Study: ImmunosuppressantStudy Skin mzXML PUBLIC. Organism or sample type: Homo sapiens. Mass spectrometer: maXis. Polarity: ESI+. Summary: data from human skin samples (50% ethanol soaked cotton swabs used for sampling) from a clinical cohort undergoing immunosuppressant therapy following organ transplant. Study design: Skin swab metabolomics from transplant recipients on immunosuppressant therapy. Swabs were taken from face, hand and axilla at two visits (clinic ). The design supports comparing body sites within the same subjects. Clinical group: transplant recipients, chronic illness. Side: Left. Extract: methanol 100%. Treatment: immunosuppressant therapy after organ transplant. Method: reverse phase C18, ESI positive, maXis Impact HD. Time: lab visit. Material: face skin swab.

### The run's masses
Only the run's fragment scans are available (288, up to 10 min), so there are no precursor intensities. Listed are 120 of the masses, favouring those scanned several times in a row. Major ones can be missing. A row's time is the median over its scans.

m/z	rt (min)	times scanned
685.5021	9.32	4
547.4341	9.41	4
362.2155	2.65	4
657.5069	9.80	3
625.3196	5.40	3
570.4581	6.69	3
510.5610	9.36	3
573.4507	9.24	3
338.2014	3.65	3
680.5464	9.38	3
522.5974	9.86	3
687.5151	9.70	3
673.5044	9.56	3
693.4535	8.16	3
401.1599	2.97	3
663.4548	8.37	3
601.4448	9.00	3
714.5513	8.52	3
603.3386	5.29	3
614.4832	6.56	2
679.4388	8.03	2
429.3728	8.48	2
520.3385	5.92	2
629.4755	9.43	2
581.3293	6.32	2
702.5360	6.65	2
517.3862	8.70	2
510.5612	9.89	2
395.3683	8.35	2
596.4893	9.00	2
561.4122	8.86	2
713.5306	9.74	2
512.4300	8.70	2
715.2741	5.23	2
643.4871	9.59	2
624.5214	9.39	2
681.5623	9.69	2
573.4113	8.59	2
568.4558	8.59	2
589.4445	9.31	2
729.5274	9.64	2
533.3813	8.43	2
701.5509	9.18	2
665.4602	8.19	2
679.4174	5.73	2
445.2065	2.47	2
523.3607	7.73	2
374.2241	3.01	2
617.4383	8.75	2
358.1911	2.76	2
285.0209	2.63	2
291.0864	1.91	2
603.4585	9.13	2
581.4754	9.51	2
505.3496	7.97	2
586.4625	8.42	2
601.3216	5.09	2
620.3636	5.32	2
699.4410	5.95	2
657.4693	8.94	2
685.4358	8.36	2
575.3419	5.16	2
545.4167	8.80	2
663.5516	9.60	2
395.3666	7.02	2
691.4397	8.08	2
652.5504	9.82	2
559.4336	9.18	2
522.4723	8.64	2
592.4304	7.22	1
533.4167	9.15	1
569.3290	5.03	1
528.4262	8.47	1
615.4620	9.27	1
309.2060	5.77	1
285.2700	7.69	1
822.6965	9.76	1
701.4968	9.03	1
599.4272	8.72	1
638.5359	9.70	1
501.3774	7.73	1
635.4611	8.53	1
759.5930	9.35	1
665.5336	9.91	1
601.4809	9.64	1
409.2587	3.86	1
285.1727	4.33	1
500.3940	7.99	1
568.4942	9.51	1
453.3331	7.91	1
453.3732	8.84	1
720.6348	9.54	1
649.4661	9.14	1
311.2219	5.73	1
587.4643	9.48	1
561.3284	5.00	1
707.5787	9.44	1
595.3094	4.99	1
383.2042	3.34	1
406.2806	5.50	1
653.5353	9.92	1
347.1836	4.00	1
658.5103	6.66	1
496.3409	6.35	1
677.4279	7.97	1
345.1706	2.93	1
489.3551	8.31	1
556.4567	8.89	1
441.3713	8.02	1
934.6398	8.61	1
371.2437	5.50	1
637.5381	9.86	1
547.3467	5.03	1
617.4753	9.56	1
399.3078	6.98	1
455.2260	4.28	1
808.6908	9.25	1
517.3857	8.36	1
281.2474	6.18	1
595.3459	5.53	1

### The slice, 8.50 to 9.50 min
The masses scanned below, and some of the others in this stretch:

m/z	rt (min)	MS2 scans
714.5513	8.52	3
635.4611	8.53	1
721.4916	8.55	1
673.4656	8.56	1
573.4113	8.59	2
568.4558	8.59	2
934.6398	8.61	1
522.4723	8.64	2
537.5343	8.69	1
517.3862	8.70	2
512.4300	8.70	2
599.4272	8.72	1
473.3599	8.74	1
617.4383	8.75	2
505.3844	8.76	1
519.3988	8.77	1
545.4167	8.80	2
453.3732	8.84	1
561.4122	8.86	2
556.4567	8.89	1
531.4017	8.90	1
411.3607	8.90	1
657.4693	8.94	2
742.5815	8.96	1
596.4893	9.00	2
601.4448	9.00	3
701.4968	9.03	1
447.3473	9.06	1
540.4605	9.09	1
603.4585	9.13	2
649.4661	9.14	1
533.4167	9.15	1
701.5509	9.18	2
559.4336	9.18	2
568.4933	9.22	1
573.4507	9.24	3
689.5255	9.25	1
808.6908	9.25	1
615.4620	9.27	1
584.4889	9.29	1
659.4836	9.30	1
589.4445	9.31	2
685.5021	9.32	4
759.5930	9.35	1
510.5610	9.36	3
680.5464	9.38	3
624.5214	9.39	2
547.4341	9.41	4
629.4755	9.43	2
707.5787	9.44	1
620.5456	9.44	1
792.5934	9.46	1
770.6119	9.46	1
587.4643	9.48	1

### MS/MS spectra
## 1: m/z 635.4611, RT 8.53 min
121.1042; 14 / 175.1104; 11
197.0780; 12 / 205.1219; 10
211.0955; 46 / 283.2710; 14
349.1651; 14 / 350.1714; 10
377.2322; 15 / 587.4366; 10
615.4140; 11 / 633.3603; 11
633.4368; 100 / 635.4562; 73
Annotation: Formula: undetermined. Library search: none.

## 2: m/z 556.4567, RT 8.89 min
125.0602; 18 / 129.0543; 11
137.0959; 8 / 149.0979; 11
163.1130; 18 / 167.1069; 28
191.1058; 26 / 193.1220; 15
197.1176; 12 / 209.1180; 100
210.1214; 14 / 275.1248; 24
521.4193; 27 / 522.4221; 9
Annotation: Precursor loses H2O + NH3 to 521.4193. Fragment formulas: 521.4193 C32H57O5+, 209.1180 C12H17O3+, 167.1069 C10H15O2+. Tentative composition C32H62NO6+.

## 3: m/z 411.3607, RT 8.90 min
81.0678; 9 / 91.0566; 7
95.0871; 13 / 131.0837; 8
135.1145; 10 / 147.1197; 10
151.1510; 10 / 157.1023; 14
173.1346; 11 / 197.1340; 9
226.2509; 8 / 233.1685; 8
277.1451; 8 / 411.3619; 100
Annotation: Tentative composition C29H47O+. This scan alone may not settle the call.

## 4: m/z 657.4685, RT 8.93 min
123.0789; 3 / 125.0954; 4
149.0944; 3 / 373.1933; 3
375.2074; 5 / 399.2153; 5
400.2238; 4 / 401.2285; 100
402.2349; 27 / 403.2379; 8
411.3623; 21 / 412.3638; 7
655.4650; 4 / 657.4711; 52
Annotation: C38H66NaO7+; most likely C38H66O7 as [M+Na]+. No structure assigned. This scan alone may not settle the call.

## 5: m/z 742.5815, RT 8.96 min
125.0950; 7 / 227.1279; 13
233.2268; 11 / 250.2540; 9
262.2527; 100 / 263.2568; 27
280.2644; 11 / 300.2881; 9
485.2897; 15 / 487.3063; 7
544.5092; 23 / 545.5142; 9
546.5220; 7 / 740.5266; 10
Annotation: Assigned product ions: 544.5092 C36H66NO2+, 262.2527 C18H32N+, 233.2268 C17H29+, 227.1279 C12H19O4+. C42H80NO9+; most likely C42H79NO9 as [M+H]+. No structure assigned. Class: Sphingolipids.

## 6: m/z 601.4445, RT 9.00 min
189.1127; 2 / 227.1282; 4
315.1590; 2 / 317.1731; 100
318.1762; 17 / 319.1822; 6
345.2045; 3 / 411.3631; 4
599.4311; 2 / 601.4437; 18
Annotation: Tentative composition C37H61O6+. This scan alone may not settle the call.

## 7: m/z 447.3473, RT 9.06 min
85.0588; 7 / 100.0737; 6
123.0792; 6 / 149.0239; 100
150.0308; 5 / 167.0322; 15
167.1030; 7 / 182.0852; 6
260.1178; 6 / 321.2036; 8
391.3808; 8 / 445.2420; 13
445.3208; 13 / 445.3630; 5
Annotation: Tentatively Didecyl phthalate, CCCCCCCCCCOC(=O)c1ccccc1C(=O)OCCCCCCCCCC or a related isomer (C28H46O4, [M+H]+). Class: Benzene and substituted derivatives.
Ranked candidates for C28H46O4 [M+H]+: Didecyl phthalate, CCCCCCCCCCOC(=O)c1ccccc1C(=O)OCCCCCCCCCC: 0.29; bis(2-propylheptyl) benzene-1,2-dicarboxylate, CCCCCC(CCC)COC(=O)c1ccccc1C(=O)OCC(CCC)CCCCC: 0.06; CCCCC(C)CC(C)CCOC(=O)c1ccccc1C(=O)OCC(C)CCC(C)CC: 0.03; not listed: 0.62

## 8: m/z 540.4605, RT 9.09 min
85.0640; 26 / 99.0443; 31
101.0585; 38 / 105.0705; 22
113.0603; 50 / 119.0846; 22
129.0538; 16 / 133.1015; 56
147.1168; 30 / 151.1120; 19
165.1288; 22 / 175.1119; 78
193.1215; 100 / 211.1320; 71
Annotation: Peaks explained: 211.1320 C12H19O3+, 193.1215 C12H17O2+, 175.1119 C12H15O+, 133.1015 C10H13+, 113.0603 C6H9O2+, 99.0443 C5H7O2+. Tentative composition C32H62NO5+.

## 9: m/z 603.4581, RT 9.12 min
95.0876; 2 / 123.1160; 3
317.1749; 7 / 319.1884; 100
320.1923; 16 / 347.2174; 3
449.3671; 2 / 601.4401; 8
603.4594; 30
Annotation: Tentative composition C35H64NaO6+.
Ranked candidates for C35H64O6 [M+Na]+: Longifolicin, CCCCCCCCCCCCCCC(O)C1CCC(C(O)CCC(O)CCCCCCCC2=CC(C)OC2=O)O1: 0.04; Murisolin, CCCCCCCCCCCCC(O)C1CCC(C(O)CCCCCCCCCCC(O)CC2=CC(C)OC2=O)O1: 0.04; Corossoline, CCCCCCCCCCCCC(O)C1CCC(C(O)CCCCC(O)CCCCCCCC2=CC(C)OC2=O)O1: 0.03; not listed: 0.89

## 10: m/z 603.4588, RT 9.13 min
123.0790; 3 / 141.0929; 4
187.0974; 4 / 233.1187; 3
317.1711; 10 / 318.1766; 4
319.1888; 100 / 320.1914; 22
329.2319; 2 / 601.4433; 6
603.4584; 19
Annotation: Fragments: 317.1711 C17H26NaO4+, 187.0974 C9H15O4+. Tentative composition C35H64NaO6+.
Ranked candidates for C35H64O6 [M+Na]+: Longifolicin, CCCCCCCCCCCCCCC(O)C1CCC(C(O)CCC(O)CCCCCCCC2=CC(C)OC2=O)O1: 0.04; Murisolin, CCCCCCCCCCCCC(O)C1CCC(C(O)CCCCCCCCCCC(O)CC2=CC(C)OC2=O)O1: 0.04; Corossoline, CCCCCCCCCCCCC(O)C1CCC(C(O)CCCCC(O)CCCCCCCC2=CC(C)OC2=O)O1: 0.03; not listed: 0.89

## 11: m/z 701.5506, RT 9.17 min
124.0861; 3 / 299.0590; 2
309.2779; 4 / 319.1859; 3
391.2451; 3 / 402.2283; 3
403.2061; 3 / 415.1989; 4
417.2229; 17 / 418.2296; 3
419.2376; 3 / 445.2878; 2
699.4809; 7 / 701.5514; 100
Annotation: Tentative composition C38H78NaO9+. This ion alone may not settle the call.

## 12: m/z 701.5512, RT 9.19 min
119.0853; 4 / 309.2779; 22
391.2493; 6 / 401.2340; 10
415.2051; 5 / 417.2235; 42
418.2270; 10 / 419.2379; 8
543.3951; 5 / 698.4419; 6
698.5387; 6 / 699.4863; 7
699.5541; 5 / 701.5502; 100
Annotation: Tentative composition C38H78NaO9+. This ion alone may not settle the call.

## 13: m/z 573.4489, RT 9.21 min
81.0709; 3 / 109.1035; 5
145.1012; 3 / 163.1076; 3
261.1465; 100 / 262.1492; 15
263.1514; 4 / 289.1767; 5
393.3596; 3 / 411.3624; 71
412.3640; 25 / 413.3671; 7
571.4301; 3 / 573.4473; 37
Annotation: Tentative composition C36H61O5+. This scan alone may not settle the call.

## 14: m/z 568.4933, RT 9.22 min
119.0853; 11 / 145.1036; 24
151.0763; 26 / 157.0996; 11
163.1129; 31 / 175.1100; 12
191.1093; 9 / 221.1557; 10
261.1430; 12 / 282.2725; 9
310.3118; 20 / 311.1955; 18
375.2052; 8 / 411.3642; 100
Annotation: Low-mass fragments fit 163.1129 C11H15O+, 151.0763 C9H11O2+, 119.0853 C9H11+. Formula: undetermined. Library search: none.

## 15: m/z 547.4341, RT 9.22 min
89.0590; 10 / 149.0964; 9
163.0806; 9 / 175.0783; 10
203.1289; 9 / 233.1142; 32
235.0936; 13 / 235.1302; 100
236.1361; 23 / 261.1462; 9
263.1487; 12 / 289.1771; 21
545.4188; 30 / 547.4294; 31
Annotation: Tentative composition C34H59O5+. This scan alone may not settle the call. Some main peaks are unassigned, so the spectrum may be mixed.

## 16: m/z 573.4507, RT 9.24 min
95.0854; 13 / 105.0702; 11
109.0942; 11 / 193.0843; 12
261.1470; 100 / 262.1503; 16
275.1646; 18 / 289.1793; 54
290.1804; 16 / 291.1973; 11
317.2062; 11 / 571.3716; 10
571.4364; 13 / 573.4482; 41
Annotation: Tentative composition C36H61O5+.

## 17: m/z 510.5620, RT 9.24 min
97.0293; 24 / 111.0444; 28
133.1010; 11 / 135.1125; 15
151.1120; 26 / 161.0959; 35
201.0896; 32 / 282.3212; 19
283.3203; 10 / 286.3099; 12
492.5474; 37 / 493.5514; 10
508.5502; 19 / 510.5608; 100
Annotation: Assigned product ions: 492.5474 C34H70N+, 286.3099 C18H40NO+. Tentative composition C34H72NO+.

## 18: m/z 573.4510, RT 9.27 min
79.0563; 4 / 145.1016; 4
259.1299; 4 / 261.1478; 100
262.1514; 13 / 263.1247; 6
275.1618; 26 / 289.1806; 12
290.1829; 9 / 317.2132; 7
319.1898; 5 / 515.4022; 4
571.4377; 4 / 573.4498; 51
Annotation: Tentative composition C36H61O5+. This scan alone may not settle the call.

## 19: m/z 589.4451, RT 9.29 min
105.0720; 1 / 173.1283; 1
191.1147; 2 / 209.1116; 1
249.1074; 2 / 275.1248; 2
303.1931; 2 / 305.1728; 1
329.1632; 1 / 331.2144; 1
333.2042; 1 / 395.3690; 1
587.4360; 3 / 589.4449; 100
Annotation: Tentative composition C36H61O6+. This scan alone may not settle the call.

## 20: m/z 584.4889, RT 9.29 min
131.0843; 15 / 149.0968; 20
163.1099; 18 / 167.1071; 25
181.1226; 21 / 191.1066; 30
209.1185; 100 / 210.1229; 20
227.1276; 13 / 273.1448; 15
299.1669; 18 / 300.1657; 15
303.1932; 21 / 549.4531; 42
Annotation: Precursor loses H2O + NH3 to 549.4531. Low-mass fragments fit 149.0968 C10H13O+. Formula: undetermined. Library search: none.

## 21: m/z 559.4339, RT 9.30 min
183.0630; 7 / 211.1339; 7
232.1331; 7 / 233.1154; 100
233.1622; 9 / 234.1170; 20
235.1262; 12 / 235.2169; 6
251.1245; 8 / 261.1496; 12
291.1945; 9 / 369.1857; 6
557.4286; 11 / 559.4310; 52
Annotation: Formula: undetermined. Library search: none.

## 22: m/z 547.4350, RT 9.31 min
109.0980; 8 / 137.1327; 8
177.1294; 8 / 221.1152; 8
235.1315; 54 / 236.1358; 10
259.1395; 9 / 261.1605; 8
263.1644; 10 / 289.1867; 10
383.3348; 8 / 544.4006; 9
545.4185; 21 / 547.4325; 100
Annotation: Tentative composition C34H59O5+. This scan alone may not settle the call.

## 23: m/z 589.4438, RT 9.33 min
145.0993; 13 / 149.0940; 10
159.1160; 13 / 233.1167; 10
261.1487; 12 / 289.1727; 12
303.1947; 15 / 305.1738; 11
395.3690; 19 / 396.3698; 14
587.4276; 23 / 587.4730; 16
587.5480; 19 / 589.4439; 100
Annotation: Tentative composition C36H61O6+. This scan alone may not settle the call.

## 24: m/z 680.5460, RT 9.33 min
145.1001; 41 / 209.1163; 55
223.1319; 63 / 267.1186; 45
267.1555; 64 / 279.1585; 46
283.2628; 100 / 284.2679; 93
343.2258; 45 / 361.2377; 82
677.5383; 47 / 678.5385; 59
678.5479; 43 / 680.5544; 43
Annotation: Fragments: 361.2377 C22H33O4+, 283.2628 C18H35O2+. Tentative composition C40H74NO7+.

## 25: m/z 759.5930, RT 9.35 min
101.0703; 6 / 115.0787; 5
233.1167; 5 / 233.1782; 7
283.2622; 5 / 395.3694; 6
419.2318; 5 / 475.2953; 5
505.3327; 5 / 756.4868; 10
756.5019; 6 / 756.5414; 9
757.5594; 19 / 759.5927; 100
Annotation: Low-mass fragments fit 101.0703 C4H9N2O+. Formula: undetermined. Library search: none.

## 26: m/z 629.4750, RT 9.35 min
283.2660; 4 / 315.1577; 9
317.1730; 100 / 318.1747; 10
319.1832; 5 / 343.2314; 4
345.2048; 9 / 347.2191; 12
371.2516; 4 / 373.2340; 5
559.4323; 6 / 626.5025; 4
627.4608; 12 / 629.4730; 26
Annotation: Tentative composition C37H66NaO6+. This ion alone may not settle the call.

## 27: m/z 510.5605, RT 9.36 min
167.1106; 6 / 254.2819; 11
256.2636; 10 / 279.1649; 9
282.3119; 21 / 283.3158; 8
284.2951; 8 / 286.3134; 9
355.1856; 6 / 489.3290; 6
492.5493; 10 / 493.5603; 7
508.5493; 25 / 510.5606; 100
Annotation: Precursor loses H2O to 492.5493. Peaks explained: 492.5493 C34H70N+, 284.2951 C18H38NO+, 256.2636 C16H34NO+. Tentative composition C34H72NO+.

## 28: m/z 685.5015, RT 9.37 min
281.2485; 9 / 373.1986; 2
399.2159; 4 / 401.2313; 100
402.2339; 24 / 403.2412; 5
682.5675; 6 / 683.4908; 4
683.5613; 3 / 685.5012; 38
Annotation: Fragments: 401.2313 C22H34NaO5+, 281.2485 C18H33O2+. Tentative composition C40H70NaO7+.

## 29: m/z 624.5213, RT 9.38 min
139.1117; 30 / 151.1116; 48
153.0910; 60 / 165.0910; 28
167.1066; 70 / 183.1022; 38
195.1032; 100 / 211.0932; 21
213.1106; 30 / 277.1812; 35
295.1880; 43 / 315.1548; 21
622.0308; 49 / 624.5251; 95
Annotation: Peaks explained: 277.1812 C17H25O3+, 183.1022 C10H15O3+, 167.1066 C10H15O2+, 153.0910 C9H13O2+, 151.1116 C10H15O+, 139.1117 C9H15O+. Tentative composition C37H70NO6+.

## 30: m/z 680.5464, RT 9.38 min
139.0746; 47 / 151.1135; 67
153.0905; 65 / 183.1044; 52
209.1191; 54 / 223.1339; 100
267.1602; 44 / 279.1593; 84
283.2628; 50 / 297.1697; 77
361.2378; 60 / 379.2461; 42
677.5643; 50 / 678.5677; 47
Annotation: Candidate ion formulas, none certain: C40H74NO7+, score 0.51. The first would be C40H73NO7 as [M+H]+. Under C40H74NO7+: fragments: 297.1697 C16H25O5+, 279.1593 C16H23O4+, 223.1339 C13H19O3+. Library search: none.

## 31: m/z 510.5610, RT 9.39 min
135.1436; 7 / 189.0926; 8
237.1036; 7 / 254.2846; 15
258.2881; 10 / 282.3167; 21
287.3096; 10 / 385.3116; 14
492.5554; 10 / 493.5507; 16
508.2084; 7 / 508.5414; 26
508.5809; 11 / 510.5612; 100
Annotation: Peaks explained: 282.3167 C19H40N+, 254.2846 C17H36N+. Tentative composition C34H72NO+.

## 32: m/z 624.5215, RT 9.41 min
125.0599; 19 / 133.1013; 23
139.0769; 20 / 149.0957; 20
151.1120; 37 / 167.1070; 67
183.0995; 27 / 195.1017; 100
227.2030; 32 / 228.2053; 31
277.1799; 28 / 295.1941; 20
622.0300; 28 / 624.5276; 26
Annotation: Assigned product ions: 277.1799 C17H25O3+, 195.1017 C11H15O3+, 167.1070 C10H15O2+, 151.1120 C10H15O+. Tentative composition C37H70NO6+.

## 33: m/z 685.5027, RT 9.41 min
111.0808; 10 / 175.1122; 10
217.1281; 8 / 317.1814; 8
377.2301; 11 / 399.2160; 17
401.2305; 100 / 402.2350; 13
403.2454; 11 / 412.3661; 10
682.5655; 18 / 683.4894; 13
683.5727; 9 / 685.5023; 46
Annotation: Low-mass fragments fit 111.0808 C7H11O+. Formula: undetermined. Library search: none.

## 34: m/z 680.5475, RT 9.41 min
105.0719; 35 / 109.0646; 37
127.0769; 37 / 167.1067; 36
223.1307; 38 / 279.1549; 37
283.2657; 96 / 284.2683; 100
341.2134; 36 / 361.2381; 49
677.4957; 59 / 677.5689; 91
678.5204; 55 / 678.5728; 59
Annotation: Formula: undetermined. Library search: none.

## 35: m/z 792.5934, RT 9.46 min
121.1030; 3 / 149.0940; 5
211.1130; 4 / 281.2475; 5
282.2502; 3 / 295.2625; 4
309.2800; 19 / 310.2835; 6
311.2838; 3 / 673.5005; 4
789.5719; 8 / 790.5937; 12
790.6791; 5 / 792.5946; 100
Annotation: Probably HexCer 38:2;O3, C44H83NO9, as [M+Na]+. This ion alone may not settle the call.

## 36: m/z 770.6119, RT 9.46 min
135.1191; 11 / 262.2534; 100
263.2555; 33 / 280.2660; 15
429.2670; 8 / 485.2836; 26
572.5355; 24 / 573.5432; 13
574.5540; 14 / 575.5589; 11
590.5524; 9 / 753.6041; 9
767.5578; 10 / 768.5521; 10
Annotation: Elutes with scan 35, and the two masses fit one molecule, C44H83NO9, as [M+Na]+ there and [M+H]+ here. That would make the ion C44H84NO9+.

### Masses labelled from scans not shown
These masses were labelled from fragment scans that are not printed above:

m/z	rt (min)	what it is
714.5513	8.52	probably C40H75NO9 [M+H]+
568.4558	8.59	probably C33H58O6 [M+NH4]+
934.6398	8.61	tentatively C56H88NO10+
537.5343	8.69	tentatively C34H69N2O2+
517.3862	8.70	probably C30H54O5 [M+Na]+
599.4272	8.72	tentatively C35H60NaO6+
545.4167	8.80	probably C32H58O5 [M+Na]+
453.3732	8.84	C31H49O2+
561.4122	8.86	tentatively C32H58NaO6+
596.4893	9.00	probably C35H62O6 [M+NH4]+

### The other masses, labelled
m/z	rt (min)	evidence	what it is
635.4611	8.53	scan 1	no label
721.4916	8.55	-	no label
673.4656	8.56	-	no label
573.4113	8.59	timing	probably [M+Na]+ of the molecule that gives 568.4558 (C33H58O6)
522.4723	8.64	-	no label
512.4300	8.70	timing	probably [M+NH4]+ of the molecule that gives 517.3862 (C30H54O5)
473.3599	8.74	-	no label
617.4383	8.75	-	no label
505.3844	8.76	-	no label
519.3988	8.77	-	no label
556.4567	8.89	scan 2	tentatively C32H62NO6+
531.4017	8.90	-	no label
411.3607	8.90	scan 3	tentatively C29H47O+
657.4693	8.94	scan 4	probably C38H66O7 [M+Na]+
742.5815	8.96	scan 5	probably C42H79NO9 [M+H]+
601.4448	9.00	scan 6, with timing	tentatively C37H61O6+, though it may just be [M+Na]+ of the molecule that gives 596.4893 (C35H62O6)
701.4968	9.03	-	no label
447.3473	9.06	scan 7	tentatively Didecyl phthalate or an isomer, C28H46O4 [M+H]+, usually a lab contaminant
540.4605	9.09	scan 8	tentatively C32H62NO5+
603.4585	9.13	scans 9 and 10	tentatively C35H64NaO6+
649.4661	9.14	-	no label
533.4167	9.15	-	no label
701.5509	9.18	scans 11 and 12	tentatively C38H78NaO9+
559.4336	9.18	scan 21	no label
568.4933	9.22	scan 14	no label
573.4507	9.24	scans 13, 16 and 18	tentatively C36H61O5+
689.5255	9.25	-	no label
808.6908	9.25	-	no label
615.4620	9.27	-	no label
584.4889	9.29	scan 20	no label
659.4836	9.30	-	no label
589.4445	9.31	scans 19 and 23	tentatively C36H61O6+
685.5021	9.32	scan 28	tentatively C40H70NaO7+
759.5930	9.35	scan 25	no label
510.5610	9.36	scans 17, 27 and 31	tentatively C34H72NO+
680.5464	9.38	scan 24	tentatively C40H74NO7+
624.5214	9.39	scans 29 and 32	tentatively C37H70NO6+
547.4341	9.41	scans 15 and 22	tentatively C34H59O5+ (the spectrum may be mixed)
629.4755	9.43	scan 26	tentatively C37H66NaO6+
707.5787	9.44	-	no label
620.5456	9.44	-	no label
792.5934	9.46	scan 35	likely HexCer 38:2;O3, C44H83NO9 [M+Na]+
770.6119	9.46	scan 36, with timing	probably [M+H]+ of the molecule that gives 792.5934 (likely HexCer 38:2;O3)
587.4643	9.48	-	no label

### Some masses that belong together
- At 8.59 min, 2 masses probably come from one molecule, C33H58O6: 568.4558 [M+NH4]+ and 573.4113 [M+Na]+.
- At 8.70 min, 2 masses probably come from one molecule, C30H54O5: 517.3862 [M+Na]+ and 512.4300 [M+NH4]+.
- At 9.46 min, 2 masses probably come from one molecule, likely HexCer 38:2;O3 (C44H83NO9): 792.5934 [M+Na]+ and 770.6119 [M+H]+.